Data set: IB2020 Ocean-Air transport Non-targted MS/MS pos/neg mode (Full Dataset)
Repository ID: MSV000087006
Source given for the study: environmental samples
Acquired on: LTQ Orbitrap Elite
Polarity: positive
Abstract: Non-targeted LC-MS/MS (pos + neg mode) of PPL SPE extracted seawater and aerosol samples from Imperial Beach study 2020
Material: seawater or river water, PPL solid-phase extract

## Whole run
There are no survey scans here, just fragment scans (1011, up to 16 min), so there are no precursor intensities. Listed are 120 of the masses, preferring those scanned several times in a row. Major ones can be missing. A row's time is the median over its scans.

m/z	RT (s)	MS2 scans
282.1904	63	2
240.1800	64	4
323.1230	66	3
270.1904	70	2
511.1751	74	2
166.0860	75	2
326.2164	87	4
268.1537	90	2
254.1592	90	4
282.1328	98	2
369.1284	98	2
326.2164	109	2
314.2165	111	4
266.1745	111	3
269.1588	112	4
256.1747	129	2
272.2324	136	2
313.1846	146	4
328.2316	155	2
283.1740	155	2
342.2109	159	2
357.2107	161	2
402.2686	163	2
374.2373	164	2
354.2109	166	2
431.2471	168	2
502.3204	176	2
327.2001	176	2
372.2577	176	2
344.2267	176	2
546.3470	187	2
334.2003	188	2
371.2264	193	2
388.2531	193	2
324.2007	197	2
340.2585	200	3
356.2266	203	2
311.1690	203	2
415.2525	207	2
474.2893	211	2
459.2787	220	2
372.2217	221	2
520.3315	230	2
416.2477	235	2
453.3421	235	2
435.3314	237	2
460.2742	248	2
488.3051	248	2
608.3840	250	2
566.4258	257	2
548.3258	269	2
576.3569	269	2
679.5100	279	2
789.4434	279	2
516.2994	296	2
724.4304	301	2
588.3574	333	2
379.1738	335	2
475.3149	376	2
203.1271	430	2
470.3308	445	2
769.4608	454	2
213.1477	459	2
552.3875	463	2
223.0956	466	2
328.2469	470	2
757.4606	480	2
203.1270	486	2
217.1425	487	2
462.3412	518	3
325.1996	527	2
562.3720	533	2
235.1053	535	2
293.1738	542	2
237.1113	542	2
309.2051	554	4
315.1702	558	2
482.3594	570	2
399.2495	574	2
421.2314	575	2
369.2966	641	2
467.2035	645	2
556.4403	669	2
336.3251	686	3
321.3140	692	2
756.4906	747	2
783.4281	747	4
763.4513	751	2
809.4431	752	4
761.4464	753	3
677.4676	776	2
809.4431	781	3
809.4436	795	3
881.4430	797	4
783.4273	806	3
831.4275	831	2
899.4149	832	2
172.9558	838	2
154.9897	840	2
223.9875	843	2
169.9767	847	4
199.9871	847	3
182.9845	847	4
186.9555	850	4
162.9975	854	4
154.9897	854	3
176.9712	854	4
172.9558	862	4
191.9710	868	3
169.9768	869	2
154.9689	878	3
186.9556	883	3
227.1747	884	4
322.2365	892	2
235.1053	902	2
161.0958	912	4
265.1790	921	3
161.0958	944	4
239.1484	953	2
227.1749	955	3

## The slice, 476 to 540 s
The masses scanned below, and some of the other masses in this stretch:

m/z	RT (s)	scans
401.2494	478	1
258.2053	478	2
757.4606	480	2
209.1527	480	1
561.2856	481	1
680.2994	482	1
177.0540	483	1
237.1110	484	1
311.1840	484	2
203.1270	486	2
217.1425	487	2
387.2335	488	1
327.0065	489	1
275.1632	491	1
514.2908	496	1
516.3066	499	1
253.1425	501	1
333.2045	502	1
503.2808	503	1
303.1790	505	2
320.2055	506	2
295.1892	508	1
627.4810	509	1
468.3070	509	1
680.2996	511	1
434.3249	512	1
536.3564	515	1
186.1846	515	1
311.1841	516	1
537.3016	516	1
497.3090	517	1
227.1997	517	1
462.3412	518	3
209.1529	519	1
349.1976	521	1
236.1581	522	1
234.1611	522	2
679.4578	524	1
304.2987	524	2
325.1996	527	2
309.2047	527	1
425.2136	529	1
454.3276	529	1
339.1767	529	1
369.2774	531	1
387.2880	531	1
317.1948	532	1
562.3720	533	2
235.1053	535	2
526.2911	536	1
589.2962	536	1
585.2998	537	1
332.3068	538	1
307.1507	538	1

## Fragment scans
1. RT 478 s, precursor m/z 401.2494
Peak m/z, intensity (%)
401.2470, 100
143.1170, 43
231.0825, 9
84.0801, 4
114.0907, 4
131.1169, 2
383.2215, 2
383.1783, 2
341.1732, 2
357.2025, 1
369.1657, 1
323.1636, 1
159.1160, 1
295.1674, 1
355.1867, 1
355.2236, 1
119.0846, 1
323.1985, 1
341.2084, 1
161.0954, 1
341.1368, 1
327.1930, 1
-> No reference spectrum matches. Formula candidates: C17H33N6O5+ 0.41. By mass alone: 143.1170 C7H15N2O+, 131.1169 C6H15N2O+, 114.0907 C6H12NO+, 84.0801 C5H10N+.

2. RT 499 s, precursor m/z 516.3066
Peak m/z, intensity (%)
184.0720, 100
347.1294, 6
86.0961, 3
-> [M+H]+ of LPC 18:4, C26H46NO7P. Estimated probability 0.91.
Annotated peaks:
m/z 184.0720 C5H15NO4P+

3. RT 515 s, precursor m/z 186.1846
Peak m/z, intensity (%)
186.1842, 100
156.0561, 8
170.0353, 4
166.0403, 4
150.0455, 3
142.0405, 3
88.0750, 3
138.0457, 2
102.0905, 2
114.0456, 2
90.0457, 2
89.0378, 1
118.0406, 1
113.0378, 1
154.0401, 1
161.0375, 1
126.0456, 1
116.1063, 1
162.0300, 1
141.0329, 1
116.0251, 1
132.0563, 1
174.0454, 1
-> Ion formula probably C11H24NO+. The call may need more than this one scan.

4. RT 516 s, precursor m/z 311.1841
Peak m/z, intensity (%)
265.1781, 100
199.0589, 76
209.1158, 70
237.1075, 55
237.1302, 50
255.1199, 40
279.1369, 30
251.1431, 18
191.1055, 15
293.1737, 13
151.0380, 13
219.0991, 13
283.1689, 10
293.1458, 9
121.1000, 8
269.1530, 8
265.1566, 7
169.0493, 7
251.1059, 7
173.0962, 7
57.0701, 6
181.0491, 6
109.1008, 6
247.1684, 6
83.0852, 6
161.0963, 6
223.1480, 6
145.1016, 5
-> Ion C17H27O5+, likely [M+H]+ of C17H26O5; structure open. Estimated probability 0.79.
Annotated peaks:
m/z 57.0701 C4H9+
m/z 83.0852 C6H11+
m/z 109.1008 C8H13+
m/z 121.1000 C9H13+ (loss of C8H14O5)
m/z 151.0380 C8H7O3+ (loss of C9H20O2)
m/z 169.0493 C8H9O4+ (loss of C9H18O)
m/z 181.0491 C9H9O4+ (loss of C8H18O)
m/z 191.1055 C12H15O2+ (loss of C5H12O3)
m/z 199.0589 C9H11O5+ (loss of C8H16)
m/z 209.1158 C12H17O3+ (loss of C5H10O2)
m/z 247.1684 C16H23O2+ (loss of CH2O2 + H2O)
m/z 265.1781 C16H25O3+ (loss of CH2O2)
m/z 293.1737 C17H25O4+ (loss of H2O)

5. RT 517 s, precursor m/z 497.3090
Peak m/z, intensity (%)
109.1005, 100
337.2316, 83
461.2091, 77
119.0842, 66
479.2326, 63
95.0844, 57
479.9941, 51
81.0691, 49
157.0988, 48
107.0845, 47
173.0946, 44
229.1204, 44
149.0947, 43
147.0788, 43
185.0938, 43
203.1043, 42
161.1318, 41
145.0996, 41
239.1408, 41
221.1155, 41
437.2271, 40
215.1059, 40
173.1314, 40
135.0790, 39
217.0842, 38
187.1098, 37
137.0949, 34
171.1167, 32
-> Ion formula probably C27H45O8+. Estimated probability 0.82.
Structure candidates for C27H44O8 [M+H]+, most likely first:
CC(C)(O)CCC(O)C(C)(O)C1CCC2(O)C3=CC(=O)C4(O)CC(O)C(O)CC4(C)C3CCC12C, p=0.29
CC(C)(O)CCC(O)C(C)(O)C1CCC2(O)C3=CC(=O)C4CC(O)C(O)CC4(C)C3(O)CCC12C, p=0.13
muristerone a, CC(C)CCC(O)C(C)(O)C1CCC2(O)C3=CC(=O)C4(O)CC(O)C(O)CC4(C)C3C(O)CC12C, p=0.07
CC(CO)CCC(O)C(C)(O)C1CCC2(O)C3=CC(=O)C4(O)CC(O)C(O)CC4(C)C3CCC12C, p=0.03
not listed, p=0.48
Annotated peaks:
m/z 81.0691 C6H9+
m/z 95.0844 C7H11+
m/z 107.0845 C8H11+
m/z 109.1005 C8H13+
m/z 119.0842 C9H11+
m/z 135.0790 C9H11O+
m/z 137.0949 C9H13O+
m/z 145.0996 C11H13+
m/z 147.0788 C10H11O+
m/z 149.0947 C10H13O+
m/z 161.1318 C12H17+
m/z 171.1167 C13H15+
m/z 173.0946 C12H13O+
m/z 173.1314 C13H17+
m/z 187.1098 C13H15O+
m/z 215.1059 C14H15O2+
m/z 217.0842 C13H13O3+
m/z 221.1155 C13H17O3+
m/z 229.1204 C15H17O2+
m/z 239.1408 C17H19O+

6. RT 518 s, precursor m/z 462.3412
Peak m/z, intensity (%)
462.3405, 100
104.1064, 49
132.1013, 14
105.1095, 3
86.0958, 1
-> [M+H]+ of C24H47NO7; a weak lead is LDGCC 14:0, CCCCCCCCCCCCCC(=O)OCC(O)COC(OCC[N+](C)(C)C)C(=O)[O-] or something close to it. Estimated probability 0.63.
Annotated peaks:
m/z 104.1064 C5H14NO+
m/z 132.1013 C6H14NO2+
m/z 462.3405 precursor

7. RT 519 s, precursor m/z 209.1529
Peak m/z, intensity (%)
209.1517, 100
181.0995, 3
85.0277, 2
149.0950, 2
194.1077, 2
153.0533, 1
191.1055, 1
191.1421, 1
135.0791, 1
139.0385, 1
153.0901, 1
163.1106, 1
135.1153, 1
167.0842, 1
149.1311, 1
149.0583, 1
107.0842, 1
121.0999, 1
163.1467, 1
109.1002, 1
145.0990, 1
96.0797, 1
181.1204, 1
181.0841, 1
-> Ion C13H21O2+, likely [M+H]+ of C13H20O2; structure open. Estimated probability 0.81.
Annotated peaks:
m/z 85.0277 C4H5O2+ (loss of C9H16)
m/z 107.0842 C8H11+ (loss of C5H10O2)
m/z 109.1002 C8H13+ (loss of C5H8O2)
m/z 121.0999 C9H13+ (loss of C4H8O2)
m/z 135.0791 C9H11O+ (loss of C4H10O)
m/z 135.1153 C10H15+ (loss of C3H6O2)
m/z 149.0950 C10H13O+ (loss of C3H8O)
m/z 149.1311 C11H17+ (loss of C2H4O2)
m/z 153.0901 C9H13O2+ (loss of C4H8)
m/z 163.1106 C11H15O+ (loss of C2H6O)
m/z 163.1467 C12H19+ (loss of CH2O2)
m/z 181.1204 C11H17O2+ (loss of C2H4)
m/z 191.1421 C13H19O+ (loss of H2O)
m/z 209.1517 precursor

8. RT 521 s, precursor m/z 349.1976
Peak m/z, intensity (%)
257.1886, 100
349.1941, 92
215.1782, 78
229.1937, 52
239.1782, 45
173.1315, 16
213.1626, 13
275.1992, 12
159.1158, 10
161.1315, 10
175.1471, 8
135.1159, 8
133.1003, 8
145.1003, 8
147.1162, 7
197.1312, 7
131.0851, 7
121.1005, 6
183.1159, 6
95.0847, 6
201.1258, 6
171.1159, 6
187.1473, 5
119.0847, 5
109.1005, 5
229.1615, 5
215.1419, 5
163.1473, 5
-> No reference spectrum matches. Formula candidates: C18H30NaO5+ 0.15. By mass alone: 173.1315 C13H17+, 171.1159 C13H15+, 163.1473 C12H19+, 161.1315 C12H17+, 159.1158 C12H15+, 147.1162 C11H15+, 145.1003 C11H13+, 135.1159 C10H15+, 133.1003 C10H13+, 131.0851 C10H11+, 121.1005 C9H13+, 119.0847 C9H11+, 109.1005 C8H13+, 95.0847 C7H11+.

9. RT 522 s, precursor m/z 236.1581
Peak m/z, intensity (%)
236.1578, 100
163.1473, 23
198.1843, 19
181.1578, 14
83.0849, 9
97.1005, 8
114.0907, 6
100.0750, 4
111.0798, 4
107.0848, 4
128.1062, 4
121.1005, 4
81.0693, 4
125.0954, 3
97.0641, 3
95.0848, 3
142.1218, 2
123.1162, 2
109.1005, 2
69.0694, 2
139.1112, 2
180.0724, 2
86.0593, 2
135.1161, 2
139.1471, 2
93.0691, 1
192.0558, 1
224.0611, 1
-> Ion formula probably C12H25ClNO+. The selected precursor is its M+2 isotope peak. Estimated probability 0.75.

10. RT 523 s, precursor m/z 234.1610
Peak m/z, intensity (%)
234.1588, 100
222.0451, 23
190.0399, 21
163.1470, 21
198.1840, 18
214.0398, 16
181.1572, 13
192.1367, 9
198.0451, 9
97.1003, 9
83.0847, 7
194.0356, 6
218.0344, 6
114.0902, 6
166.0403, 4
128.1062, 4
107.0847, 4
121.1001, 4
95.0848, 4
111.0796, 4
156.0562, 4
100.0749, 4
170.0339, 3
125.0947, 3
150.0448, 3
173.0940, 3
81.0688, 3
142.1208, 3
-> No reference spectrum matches. No confident formula. Mass differences fit HCl to 198.1840. By mass alone: 163.1470 C12H19+, 128.1062 C7H14NO+, 114.0902 C6H12NO+, 111.0796 C7H11O+, 107.0847 C8H11+, 100.0749 C5H10NO+, 97.1003 C7H13+, 95.0848 C7H11+, 83.0847 C6H11+, 81.0688 C6H9+.

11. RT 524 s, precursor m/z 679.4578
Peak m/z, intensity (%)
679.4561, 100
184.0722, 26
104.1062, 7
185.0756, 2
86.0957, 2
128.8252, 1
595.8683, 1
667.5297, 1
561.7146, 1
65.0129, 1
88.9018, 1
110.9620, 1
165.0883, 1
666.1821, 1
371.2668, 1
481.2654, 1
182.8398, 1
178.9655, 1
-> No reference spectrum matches. No confident formula. By mass alone: 104.1062 C5H14NO+, 86.0957 C5H12N+. Often a marker: 104.1062 (choline); isomers are possible.

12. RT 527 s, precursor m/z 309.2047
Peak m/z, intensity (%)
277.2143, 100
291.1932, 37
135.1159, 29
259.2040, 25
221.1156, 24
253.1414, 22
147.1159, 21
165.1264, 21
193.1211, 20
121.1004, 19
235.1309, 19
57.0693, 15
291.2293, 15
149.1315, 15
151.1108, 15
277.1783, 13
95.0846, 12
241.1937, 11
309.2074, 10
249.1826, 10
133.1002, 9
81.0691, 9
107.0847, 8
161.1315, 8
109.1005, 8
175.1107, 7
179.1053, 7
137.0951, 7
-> Composition C18H29O4+; not identified further. Estimated probability 1.00.
Annotated peaks:
m/z 57.0693 C4H9+
m/z 81.0691 C6H9+
m/z 95.0846 C7H11+
m/z 107.0847 C8H11+
m/z 109.1005 C8H13+
m/z 121.1004 C9H13+ (loss of C9H16O4)
m/z 133.1002 C10H13+ (loss of C8H16O4)
m/z 135.1159 C10H15+ (loss of C8H14O4)
m/z 137.0951 C9H13O+ (loss of C9H16O3)
m/z 147.1159 C11H15+ (loss of C7H14O4)
m/z 149.1315 C11H17+ (loss of C7H12O4)
m/z 151.1108 C10H15O+ (loss of C8H14O3)
m/z 161.1315 C12H17+ (loss of C6H12O4)
m/z 165.1264 C11H17O+ (loss of C7H12O3)
m/z 175.1107 C12H15O+ (loss of C6H14O3)
m/z 179.1053 C11H15O2+ (loss of C7H14O2)
m/z 193.1211 C12H17O2+ (loss of C6H12O2)
m/z 221.1156 C13H17O3+ (loss of C5H12O)
m/z 235.1309 C14H19O3+ (loss of C4H10O)
m/z 249.1826 C16H25O2+ (loss of C2H4O2)
m/z 253.1414 C14H21O4+ (loss of C4H8)
m/z 277.1783 C17H25O3+ (loss of CH4O)
m/z 291.1932 C18H27O3+ (loss of H2O)
m/z 309.2074 precursor

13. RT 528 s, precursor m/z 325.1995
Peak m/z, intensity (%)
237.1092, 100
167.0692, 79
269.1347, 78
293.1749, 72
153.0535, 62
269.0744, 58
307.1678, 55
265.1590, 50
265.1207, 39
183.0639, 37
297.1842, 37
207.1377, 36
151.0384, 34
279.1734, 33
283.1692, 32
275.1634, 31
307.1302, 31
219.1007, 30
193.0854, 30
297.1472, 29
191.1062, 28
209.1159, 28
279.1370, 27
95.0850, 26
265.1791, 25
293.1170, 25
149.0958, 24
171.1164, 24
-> Composition C18H29O5+; not identified further. A better scan would help confirm this.

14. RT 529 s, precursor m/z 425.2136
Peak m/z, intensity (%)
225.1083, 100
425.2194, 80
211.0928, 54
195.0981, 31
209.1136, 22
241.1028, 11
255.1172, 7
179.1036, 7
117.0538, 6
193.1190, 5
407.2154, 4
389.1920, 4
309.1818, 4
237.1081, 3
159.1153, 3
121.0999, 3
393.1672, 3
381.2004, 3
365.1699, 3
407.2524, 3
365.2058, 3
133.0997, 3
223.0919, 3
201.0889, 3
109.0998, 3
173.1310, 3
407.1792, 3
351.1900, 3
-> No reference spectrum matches. Formula candidates: C20H34NaO8+ 0.28. By mass alone: 117.0538 C5H9O3+.

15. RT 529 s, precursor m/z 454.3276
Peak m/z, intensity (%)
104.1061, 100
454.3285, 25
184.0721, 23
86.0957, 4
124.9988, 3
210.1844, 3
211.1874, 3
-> Likely the lipid LPC O-14:0 (C22H48NO6P, [M+H]+). Estimated probability 0.79.
Annotated peaks:
m/z 86.0957 C5H12N+
m/z 104.1061 C5H14NO+
m/z 184.0721 C5H15NO4P+
m/z 454.3285 precursor

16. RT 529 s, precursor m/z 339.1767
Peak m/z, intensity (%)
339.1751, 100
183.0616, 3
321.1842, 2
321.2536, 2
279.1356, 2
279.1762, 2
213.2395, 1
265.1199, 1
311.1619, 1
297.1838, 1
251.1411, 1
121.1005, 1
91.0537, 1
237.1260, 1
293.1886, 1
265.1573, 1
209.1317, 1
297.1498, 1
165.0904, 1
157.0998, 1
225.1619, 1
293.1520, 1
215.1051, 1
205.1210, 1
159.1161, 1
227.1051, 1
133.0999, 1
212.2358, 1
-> Composition C16H28NaO6+; not identified further. This ion alone may not settle the call.

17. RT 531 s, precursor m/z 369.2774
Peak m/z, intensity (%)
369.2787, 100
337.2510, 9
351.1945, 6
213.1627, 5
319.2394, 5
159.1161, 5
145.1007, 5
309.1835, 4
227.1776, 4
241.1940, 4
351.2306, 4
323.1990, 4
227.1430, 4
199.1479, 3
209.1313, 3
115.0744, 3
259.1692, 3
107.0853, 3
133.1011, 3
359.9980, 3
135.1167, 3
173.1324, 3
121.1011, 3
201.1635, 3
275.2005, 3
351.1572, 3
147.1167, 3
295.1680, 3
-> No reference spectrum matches. No confident formula. Mass differences fit CH4O to 337.2510. By mass alone: 159.1161 C12H15+, 145.1007 C11H13+, 115.0744 C6H11O2+, 107.0853 C8H11+.

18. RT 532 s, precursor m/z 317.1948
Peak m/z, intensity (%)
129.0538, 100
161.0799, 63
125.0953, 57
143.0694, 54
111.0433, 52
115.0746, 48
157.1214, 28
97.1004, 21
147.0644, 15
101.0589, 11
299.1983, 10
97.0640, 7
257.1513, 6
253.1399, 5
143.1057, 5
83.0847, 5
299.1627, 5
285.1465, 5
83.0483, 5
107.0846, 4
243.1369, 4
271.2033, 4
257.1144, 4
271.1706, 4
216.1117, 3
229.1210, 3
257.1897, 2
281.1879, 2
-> Ion C16H29O6+, likely [M+H]+ of C16H28O6; structure open. Estimated probability 1.00. Likely class: Fatty Acyls.
Annotated peaks:
m/z 83.0483 C5H7O+
m/z 83.0847 C6H11+
m/z 97.0640 C6H9O+
m/z 97.1004 C7H13+
m/z 101.0589 C5H9O2+
m/z 107.0846 C8H11+
m/z 111.0433 C6H7O2+
m/z 115.0746 C6H11O2+
m/z 125.0953 C8H13O+ (loss of C8H16O5)
m/z 129.0538 C6H9O3+ (loss of C10H20O3)
m/z 143.0694 C7H11O3+ (loss of C9H18O3)
m/z 143.1057 C8H15O2+ (loss of C8H14O4)
m/z 147.0644 C6H11O4+ (loss of C10H18O2)
m/z 157.1214 C9H17O2+ (loss of C7H12O4)
m/z 161.0799 C7H13O4+ (loss of C9H16O2)

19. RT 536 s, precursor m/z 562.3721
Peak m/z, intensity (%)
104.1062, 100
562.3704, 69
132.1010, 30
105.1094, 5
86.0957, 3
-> [M+H]+ of C32H51NO7; a weak lead is LDGCC 22:6, CCC=CCC=CCC=CCC=CCC=CCC=CCCC(=O)OCC(O)COC(OCC[N+](C)(C)C)C(=O)[O-] or something close to it. Estimated probability 0.66.
Annotated peaks:
m/z 104.1062 C5H14NO+
m/z 132.1010 C6H14NO2+
m/z 562.3704 precursor

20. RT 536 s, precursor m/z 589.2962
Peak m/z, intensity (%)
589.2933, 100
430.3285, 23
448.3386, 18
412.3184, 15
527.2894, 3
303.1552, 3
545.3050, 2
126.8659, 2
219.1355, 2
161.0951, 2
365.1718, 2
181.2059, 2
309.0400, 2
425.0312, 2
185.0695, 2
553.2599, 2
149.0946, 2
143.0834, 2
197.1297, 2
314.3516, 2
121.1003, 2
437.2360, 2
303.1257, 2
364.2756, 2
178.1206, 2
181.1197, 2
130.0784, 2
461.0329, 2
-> Ion formula probably C30H46NaO10+. A better scan would help confirm this.

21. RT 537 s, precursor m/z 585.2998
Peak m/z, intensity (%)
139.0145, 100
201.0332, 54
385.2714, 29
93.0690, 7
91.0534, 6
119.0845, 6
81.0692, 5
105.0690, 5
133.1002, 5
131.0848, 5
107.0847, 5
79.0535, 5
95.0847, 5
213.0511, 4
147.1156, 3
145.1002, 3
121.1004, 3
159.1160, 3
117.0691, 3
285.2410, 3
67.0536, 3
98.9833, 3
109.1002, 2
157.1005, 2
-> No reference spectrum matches. No confident formula. By mass alone: 119.0845 C9H11+, 93.0690 C7H9+, 91.0534 C7H7+, 81.0692 C6H9+.

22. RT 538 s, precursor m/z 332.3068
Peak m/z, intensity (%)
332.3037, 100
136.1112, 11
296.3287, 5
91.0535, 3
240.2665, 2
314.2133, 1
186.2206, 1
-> Composition C20H43ClN+; not identified further. A better scan would help confirm this.

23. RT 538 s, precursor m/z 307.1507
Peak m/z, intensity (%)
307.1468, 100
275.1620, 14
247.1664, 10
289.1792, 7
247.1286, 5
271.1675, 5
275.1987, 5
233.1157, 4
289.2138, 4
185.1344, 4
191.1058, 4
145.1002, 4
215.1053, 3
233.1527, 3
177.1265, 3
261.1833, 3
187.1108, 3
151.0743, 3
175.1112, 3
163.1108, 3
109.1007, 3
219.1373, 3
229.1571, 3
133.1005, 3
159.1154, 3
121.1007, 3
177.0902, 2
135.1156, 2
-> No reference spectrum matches. No confident formula. Mass differences fit C2H4O2 to 247.1286. By mass alone: 163.1108 C11H15O+, 159.1154 C12H15+, 145.1002 C11H13+, 135.1156 C10H15+, 133.1005 C10H13+, 121.1007 C9H13+, 109.1007 C8H13+.

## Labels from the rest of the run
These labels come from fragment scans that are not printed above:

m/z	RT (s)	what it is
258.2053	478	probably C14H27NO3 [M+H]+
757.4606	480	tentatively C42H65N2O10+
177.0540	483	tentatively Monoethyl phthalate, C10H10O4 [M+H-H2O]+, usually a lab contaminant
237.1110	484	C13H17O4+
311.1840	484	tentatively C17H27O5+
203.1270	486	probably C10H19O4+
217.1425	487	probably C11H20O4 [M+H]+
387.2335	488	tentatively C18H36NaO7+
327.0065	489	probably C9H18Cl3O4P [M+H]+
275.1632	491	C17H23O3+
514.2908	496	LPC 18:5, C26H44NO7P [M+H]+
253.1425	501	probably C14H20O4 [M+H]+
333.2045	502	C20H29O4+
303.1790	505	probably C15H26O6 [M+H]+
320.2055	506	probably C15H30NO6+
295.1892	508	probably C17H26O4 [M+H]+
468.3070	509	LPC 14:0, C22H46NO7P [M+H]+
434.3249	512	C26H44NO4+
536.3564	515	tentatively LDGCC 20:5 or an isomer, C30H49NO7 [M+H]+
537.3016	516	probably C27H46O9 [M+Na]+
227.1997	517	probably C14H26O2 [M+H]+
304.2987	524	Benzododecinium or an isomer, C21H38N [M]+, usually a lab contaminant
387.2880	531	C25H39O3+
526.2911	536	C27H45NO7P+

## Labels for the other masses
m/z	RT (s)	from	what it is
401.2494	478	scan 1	no label
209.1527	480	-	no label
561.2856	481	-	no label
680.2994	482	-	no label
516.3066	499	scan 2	LPC 18:4, C26H46NO7P [M+H]+
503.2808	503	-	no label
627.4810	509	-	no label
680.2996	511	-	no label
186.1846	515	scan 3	tentatively C11H24NO+
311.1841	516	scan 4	probably C17H26O5 [M+H]+
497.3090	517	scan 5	tentatively C27H45O8+
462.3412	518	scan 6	tentatively LDGCC 14:0 or an isomer, C24H47NO7 [M+H]+
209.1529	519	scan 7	probably C13H20O2 [M+H]+
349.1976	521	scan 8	no label
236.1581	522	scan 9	perhaps an isotope peak of C12H25ClNO+
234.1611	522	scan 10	no label
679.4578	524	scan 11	no label
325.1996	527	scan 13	probably C18H29O5+
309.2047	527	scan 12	C18H29O4+
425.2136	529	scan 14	no label
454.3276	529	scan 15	likely LPC O-14:0, C22H48NO6P [M+H]+
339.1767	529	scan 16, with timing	probably [M+Na]+ of the molecule that gives 317.1948 (C16H28O6)
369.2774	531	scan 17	no label
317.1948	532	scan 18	probably C16H28O6 [M+H]+
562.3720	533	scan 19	tentatively LDGCC 22:6 or an isomer, C32H51NO7 [M+H]+
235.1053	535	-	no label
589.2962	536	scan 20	tentatively C30H46NaO10+
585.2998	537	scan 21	no label
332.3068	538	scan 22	probably C20H43ClN+
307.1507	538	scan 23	no label

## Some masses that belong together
- At 532 s, 2 masses probably come from one molecule, C16H28O6: 317.1948 [M+H]+ and 339.1767 [M+Na]+.